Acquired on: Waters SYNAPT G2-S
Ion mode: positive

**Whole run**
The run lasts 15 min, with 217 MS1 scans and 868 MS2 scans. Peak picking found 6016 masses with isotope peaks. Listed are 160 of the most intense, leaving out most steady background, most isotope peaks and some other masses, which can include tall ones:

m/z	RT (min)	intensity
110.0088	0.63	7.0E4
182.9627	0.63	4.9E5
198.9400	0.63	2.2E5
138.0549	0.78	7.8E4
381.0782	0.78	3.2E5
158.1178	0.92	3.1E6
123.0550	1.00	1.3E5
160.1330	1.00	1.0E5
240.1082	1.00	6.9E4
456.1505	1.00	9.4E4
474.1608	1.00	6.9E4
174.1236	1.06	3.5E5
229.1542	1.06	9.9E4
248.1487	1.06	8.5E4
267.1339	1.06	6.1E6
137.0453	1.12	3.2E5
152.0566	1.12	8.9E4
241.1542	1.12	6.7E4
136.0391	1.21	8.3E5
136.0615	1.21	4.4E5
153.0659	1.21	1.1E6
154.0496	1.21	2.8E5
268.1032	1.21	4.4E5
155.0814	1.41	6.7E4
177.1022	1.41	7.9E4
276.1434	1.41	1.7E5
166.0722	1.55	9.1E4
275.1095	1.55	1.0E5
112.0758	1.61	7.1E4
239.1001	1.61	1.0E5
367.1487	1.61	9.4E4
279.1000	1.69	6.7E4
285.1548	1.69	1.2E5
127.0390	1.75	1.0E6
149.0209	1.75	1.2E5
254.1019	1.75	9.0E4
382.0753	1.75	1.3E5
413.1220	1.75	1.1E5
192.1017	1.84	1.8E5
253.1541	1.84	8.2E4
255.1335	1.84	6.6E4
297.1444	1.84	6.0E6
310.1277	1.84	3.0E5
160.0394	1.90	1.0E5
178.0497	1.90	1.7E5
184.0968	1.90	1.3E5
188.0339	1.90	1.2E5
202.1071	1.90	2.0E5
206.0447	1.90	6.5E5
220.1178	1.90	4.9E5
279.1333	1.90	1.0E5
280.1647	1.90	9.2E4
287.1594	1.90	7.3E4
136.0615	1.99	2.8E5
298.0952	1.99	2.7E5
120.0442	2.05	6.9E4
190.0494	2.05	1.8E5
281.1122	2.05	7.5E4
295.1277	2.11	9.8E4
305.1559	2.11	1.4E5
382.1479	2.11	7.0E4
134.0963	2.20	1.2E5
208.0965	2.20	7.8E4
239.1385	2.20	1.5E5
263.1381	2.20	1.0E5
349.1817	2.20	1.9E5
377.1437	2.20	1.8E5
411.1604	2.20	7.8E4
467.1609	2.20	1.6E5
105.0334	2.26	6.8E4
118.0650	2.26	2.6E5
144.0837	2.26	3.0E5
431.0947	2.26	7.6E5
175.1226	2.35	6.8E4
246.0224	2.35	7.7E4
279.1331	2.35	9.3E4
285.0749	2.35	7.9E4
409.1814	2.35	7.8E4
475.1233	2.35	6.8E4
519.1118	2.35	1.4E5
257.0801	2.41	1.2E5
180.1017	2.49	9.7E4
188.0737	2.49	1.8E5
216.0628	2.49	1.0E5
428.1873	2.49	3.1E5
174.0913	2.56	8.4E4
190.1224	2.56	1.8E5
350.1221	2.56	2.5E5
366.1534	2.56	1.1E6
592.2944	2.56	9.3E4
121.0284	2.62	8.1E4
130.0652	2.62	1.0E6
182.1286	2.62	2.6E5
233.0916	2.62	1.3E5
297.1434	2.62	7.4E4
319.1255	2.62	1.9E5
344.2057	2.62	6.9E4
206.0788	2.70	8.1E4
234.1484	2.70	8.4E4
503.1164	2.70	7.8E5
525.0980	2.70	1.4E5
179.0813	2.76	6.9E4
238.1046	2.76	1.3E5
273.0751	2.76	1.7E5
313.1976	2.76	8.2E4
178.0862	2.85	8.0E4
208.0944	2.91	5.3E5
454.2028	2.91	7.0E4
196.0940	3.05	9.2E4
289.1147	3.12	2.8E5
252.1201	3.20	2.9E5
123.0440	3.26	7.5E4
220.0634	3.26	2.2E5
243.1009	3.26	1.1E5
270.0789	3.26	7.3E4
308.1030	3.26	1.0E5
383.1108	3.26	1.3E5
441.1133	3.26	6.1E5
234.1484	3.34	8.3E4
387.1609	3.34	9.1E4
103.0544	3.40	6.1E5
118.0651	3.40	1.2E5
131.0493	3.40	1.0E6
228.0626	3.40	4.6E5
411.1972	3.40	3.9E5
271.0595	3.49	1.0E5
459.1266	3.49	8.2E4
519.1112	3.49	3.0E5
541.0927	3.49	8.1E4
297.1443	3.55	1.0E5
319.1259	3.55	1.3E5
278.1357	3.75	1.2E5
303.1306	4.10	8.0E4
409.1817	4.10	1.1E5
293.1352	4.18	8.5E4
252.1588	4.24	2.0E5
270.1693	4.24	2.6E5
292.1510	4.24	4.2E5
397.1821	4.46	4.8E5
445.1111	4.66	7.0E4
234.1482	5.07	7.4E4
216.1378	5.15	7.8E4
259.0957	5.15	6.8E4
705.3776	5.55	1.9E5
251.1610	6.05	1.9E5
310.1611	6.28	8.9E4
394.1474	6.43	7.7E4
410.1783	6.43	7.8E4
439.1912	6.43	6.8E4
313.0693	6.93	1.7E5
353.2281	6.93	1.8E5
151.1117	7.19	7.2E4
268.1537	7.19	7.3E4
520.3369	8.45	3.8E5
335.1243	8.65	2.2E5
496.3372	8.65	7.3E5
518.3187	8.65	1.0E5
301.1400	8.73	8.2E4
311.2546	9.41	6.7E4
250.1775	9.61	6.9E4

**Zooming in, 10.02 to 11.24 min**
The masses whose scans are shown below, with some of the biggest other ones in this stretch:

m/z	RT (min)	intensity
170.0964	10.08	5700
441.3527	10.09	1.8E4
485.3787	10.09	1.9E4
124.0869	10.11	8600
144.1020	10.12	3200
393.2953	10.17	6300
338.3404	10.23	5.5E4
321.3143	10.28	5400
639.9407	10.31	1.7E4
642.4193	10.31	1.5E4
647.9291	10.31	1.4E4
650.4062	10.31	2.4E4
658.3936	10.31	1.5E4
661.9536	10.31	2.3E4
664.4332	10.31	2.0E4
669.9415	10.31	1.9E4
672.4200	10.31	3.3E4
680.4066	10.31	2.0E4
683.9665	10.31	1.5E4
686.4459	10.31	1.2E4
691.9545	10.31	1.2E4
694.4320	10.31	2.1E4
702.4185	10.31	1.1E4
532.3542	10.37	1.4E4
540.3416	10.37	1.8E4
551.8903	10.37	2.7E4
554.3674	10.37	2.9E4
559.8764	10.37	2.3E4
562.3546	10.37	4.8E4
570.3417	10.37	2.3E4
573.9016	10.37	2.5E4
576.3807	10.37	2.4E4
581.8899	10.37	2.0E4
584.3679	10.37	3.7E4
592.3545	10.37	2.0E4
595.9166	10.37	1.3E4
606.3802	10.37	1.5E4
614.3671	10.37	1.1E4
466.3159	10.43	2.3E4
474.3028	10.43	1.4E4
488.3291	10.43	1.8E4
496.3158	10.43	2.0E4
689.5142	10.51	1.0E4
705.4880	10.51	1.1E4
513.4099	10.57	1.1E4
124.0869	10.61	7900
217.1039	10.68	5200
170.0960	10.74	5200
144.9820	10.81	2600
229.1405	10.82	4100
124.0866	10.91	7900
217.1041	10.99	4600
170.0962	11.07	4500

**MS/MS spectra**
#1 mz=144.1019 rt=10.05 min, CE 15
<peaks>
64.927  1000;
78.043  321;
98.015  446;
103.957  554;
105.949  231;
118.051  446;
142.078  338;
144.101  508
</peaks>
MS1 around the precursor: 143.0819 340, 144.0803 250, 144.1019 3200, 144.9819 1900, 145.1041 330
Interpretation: Best ion formula, uncertain: C7H14NO2+. Much of the strong signal is not assigned to this ion.

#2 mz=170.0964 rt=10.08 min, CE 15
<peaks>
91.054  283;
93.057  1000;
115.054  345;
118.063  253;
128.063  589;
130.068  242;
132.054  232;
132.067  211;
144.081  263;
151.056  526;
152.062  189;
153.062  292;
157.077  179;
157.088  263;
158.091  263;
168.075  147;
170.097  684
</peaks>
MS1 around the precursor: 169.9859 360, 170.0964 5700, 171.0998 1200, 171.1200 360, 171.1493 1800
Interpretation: Best ion formula, uncertain: C12H12N+.

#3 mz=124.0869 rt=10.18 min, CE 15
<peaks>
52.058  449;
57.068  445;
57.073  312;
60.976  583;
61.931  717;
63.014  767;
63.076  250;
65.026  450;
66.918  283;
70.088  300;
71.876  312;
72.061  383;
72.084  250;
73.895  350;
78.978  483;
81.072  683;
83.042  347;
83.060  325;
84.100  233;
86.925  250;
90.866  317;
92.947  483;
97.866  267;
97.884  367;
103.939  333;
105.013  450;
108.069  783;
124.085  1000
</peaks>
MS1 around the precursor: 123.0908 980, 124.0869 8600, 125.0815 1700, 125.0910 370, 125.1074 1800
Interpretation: Best ion formula, uncertain: C6H10N3+. This scan alone may not settle the call. Much of the strong signal is not assigned to this ion.

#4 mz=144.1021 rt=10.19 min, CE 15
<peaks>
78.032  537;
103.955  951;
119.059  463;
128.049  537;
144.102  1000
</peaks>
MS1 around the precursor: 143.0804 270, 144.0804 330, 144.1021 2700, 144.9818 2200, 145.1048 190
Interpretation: Best ion formula, uncertain: C7H14NO2+. Much of the strong signal is not assigned to this ion.

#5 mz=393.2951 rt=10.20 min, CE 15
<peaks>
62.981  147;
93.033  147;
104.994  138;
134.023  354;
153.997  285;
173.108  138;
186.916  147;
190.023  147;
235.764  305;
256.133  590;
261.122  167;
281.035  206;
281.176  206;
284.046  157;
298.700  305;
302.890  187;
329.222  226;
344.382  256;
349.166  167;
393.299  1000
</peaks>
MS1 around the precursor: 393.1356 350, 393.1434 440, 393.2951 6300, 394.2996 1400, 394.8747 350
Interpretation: Best ion formula, uncertain: C22H42NaO4+. This scan alone may not settle the call. Much of the strong signal is not assigned to this ion.

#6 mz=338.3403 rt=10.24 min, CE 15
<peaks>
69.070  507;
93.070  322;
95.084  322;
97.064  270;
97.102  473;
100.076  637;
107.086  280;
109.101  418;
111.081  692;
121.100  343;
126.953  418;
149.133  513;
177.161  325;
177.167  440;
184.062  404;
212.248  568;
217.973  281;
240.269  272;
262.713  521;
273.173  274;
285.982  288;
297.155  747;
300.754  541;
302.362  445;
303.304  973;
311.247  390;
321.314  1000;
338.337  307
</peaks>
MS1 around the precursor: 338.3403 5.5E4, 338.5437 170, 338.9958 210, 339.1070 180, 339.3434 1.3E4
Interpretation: Best ion formula, uncertain: C22H44NO+. Much of the strong signal is not assigned to this ion.

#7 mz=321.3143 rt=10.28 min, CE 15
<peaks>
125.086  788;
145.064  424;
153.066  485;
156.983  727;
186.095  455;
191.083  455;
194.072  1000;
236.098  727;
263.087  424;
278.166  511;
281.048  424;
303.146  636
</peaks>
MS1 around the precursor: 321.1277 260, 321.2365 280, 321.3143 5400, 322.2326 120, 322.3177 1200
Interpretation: Best ion formula, uncertain: C22H41O+. This ion alone may not settle the call. Much of the strong signal is not assigned to this ion.

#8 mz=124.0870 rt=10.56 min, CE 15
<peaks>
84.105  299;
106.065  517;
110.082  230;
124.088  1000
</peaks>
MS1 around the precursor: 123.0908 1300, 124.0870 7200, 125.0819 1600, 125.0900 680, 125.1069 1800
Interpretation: Ion formula C6H10N3+; adduct and structure open. This scan alone may not settle the call.

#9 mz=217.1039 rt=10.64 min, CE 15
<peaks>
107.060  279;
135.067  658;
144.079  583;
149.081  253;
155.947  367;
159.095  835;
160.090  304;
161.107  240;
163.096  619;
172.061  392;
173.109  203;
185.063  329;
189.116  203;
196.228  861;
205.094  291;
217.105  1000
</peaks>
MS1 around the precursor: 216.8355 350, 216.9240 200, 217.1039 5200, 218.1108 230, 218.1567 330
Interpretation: Small ions: 107.060 C6H7N2+.

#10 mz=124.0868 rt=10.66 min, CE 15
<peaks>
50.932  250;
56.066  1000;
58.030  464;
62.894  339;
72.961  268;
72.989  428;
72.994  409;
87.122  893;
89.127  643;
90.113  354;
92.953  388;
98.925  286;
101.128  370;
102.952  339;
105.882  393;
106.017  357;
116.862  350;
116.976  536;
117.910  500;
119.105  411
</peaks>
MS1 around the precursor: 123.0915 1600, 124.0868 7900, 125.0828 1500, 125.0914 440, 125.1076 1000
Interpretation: Ion formula C6H10N3+; adduct and structure open. This scan alone may not settle the call. Much of the strong signal is not assigned to this ion.

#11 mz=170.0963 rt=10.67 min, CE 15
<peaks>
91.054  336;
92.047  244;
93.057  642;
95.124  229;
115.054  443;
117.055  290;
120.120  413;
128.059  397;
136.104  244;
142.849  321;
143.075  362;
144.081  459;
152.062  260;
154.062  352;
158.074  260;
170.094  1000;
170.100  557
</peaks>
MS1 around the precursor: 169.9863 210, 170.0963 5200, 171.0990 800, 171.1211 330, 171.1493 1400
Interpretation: Best ion formula, uncertain: C12H12N+.

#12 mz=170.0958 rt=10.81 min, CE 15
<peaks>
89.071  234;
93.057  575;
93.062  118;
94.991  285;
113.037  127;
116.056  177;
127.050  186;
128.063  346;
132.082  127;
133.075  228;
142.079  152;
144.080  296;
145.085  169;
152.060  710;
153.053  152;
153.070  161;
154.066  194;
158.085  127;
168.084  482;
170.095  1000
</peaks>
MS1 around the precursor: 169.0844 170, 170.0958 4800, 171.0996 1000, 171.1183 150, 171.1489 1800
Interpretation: Ion formula C12H12N+; adduct and structure open.

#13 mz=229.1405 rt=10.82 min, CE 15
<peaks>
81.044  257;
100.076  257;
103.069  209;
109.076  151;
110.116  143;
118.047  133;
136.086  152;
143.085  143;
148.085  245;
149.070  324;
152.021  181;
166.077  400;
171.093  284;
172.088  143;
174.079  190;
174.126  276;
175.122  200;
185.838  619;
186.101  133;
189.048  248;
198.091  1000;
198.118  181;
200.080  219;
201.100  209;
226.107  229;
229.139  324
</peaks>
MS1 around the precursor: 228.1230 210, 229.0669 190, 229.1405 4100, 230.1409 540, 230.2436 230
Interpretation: Small ions: 136.086 C7H10N3+, 81.044 C4H5N2+.

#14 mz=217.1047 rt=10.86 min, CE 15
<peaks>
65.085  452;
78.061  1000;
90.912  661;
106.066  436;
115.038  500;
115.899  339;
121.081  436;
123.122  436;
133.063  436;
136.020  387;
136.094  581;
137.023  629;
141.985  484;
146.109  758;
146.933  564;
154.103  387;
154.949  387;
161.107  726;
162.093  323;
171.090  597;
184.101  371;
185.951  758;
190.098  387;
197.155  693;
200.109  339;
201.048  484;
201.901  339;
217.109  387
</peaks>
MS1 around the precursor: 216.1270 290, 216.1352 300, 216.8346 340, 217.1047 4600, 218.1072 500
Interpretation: Small ions: 115.038 C5H7O3+, 106.066 C7H8N+.

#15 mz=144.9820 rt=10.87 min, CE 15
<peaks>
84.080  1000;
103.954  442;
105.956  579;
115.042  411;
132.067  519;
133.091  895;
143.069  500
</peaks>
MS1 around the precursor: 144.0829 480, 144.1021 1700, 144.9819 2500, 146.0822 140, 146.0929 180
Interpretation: Best ion formula, uncertain: C5H2N2NaS+. This scan alone may not settle the call. Much of the strong signal is not assigned to this ion.

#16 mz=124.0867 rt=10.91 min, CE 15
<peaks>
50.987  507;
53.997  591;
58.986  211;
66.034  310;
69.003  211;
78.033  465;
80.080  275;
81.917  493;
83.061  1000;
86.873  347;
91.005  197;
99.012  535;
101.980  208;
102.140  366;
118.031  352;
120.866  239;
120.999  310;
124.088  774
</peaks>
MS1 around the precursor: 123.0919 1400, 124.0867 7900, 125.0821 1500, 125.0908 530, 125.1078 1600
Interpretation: Small ions: 83.061 C4H7N2+, 66.034 C4H4N+.

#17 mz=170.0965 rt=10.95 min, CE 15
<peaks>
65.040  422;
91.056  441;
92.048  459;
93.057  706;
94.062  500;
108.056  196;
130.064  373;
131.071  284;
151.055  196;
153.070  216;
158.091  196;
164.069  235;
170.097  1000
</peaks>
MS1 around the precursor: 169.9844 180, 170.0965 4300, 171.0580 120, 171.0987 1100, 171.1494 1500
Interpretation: Ion formula C12H12N+; adduct and structure open.

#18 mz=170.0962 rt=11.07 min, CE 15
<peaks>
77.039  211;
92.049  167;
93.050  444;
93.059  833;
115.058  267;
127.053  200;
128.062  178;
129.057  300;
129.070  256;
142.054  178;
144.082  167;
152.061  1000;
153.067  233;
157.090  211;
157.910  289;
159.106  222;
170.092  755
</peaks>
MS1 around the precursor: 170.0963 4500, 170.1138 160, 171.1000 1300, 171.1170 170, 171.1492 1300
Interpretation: Precursor loses C6H6 to 92.049. Small ions: 129.070 C10H9+, 92.049 C6H6N+, 77.039 C6H5+.

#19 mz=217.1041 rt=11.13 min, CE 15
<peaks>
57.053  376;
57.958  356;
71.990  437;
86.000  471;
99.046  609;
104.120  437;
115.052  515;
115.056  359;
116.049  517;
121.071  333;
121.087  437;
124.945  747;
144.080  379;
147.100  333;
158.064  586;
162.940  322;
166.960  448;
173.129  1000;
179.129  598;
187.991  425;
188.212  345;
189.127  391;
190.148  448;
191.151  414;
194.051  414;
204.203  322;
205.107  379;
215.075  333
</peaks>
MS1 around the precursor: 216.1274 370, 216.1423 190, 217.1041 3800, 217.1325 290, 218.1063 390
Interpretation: No confident match or formula.

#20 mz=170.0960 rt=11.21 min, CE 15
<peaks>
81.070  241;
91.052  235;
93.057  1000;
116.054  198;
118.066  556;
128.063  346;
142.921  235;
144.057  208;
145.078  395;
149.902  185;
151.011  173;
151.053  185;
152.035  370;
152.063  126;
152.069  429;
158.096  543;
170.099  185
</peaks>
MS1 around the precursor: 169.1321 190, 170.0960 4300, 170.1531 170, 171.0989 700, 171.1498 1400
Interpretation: Ion formula C12H12N+; adduct and structure open.

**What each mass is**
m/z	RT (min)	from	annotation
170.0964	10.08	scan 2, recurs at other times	tentatively C12H12N+ (perhaps background, or a peak's tail)
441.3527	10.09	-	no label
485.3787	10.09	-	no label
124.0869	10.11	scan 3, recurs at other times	tentatively C6H10N3+ (the spectrum may be mixed) (perhaps background, or a peak's tail)
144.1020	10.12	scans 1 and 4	tentatively C7H14NO2+ (the spectrum may be mixed)
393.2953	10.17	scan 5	tentatively C22H42NaO4+ (the spectrum may be mixed)
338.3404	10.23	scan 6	tentatively C22H44NO+ (the spectrum may be mixed)
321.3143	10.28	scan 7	tentatively C22H41O+ (the spectrum may be mixed)
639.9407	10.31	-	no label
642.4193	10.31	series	probably an ethoxylated polymer, in a series 44.026 Da apart in neutral mass
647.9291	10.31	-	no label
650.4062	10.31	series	probably an ethoxylated polymer, in a series 44.026 Da apart in neutral mass
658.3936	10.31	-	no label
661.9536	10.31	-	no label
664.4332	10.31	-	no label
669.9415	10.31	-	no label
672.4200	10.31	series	probably an ethoxylated polymer, in a series 44.026 Da apart in neutral mass
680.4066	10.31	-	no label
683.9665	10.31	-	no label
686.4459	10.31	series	probably an ethoxylated polymer, in a series 44.026 Da apart in neutral mass
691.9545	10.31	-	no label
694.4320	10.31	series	probably an ethoxylated polymer, in a series 44.026 Da apart in neutral mass
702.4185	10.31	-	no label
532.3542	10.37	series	probably an ethoxylated polymer, in a series 44.026 Da apart in neutral mass
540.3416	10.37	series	probably an ethoxylated polymer, in a series 44.026 Da apart in neutral mass
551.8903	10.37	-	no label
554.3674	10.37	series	probably an ethoxylated polymer, in a series 44.026 Da apart in neutral mass
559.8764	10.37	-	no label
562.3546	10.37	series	probably an ethoxylated polymer, in a series 44.026 Da apart in neutral mass
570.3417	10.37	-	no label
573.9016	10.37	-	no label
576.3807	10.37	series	probably an ethoxylated polymer, in a series 44.026 Da apart in neutral mass
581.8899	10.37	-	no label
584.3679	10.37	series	probably an ethoxylated polymer, in a series 44.026 Da apart in neutral mass
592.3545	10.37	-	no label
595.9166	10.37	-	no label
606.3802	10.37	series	probably an ethoxylated polymer, in a series 44.026 Da apart in neutral mass
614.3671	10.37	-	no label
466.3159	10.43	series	probably an ethoxylated polymer, in a series 44.026 Da apart in neutral mass
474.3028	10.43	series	probably an ethoxylated polymer, in a series 44.026 Da apart in neutral mass
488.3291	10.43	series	probably an ethoxylated polymer, in a series 44.026 Da apart in neutral mass
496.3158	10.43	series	probably an ethoxylated polymer, in a series 44.026 Da apart in neutral mass
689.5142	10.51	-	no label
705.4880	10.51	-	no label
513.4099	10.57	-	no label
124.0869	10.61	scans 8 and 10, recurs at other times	probably C6H10N3+ (perhaps background, or a peak's tail)
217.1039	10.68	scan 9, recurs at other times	no label (perhaps background, or a peak's tail)
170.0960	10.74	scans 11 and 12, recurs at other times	tentatively C12H12N+ (perhaps background, or a peak's tail)
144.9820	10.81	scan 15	tentatively C5H2N2NaS+ (the spectrum may be mixed)
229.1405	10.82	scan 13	no label
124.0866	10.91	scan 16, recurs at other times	no label (perhaps background, or a peak's tail)
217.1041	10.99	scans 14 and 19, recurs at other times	no label (perhaps background, or a peak's tail)
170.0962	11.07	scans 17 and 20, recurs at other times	probably C12H12N+ (perhaps background, or a peak's tail)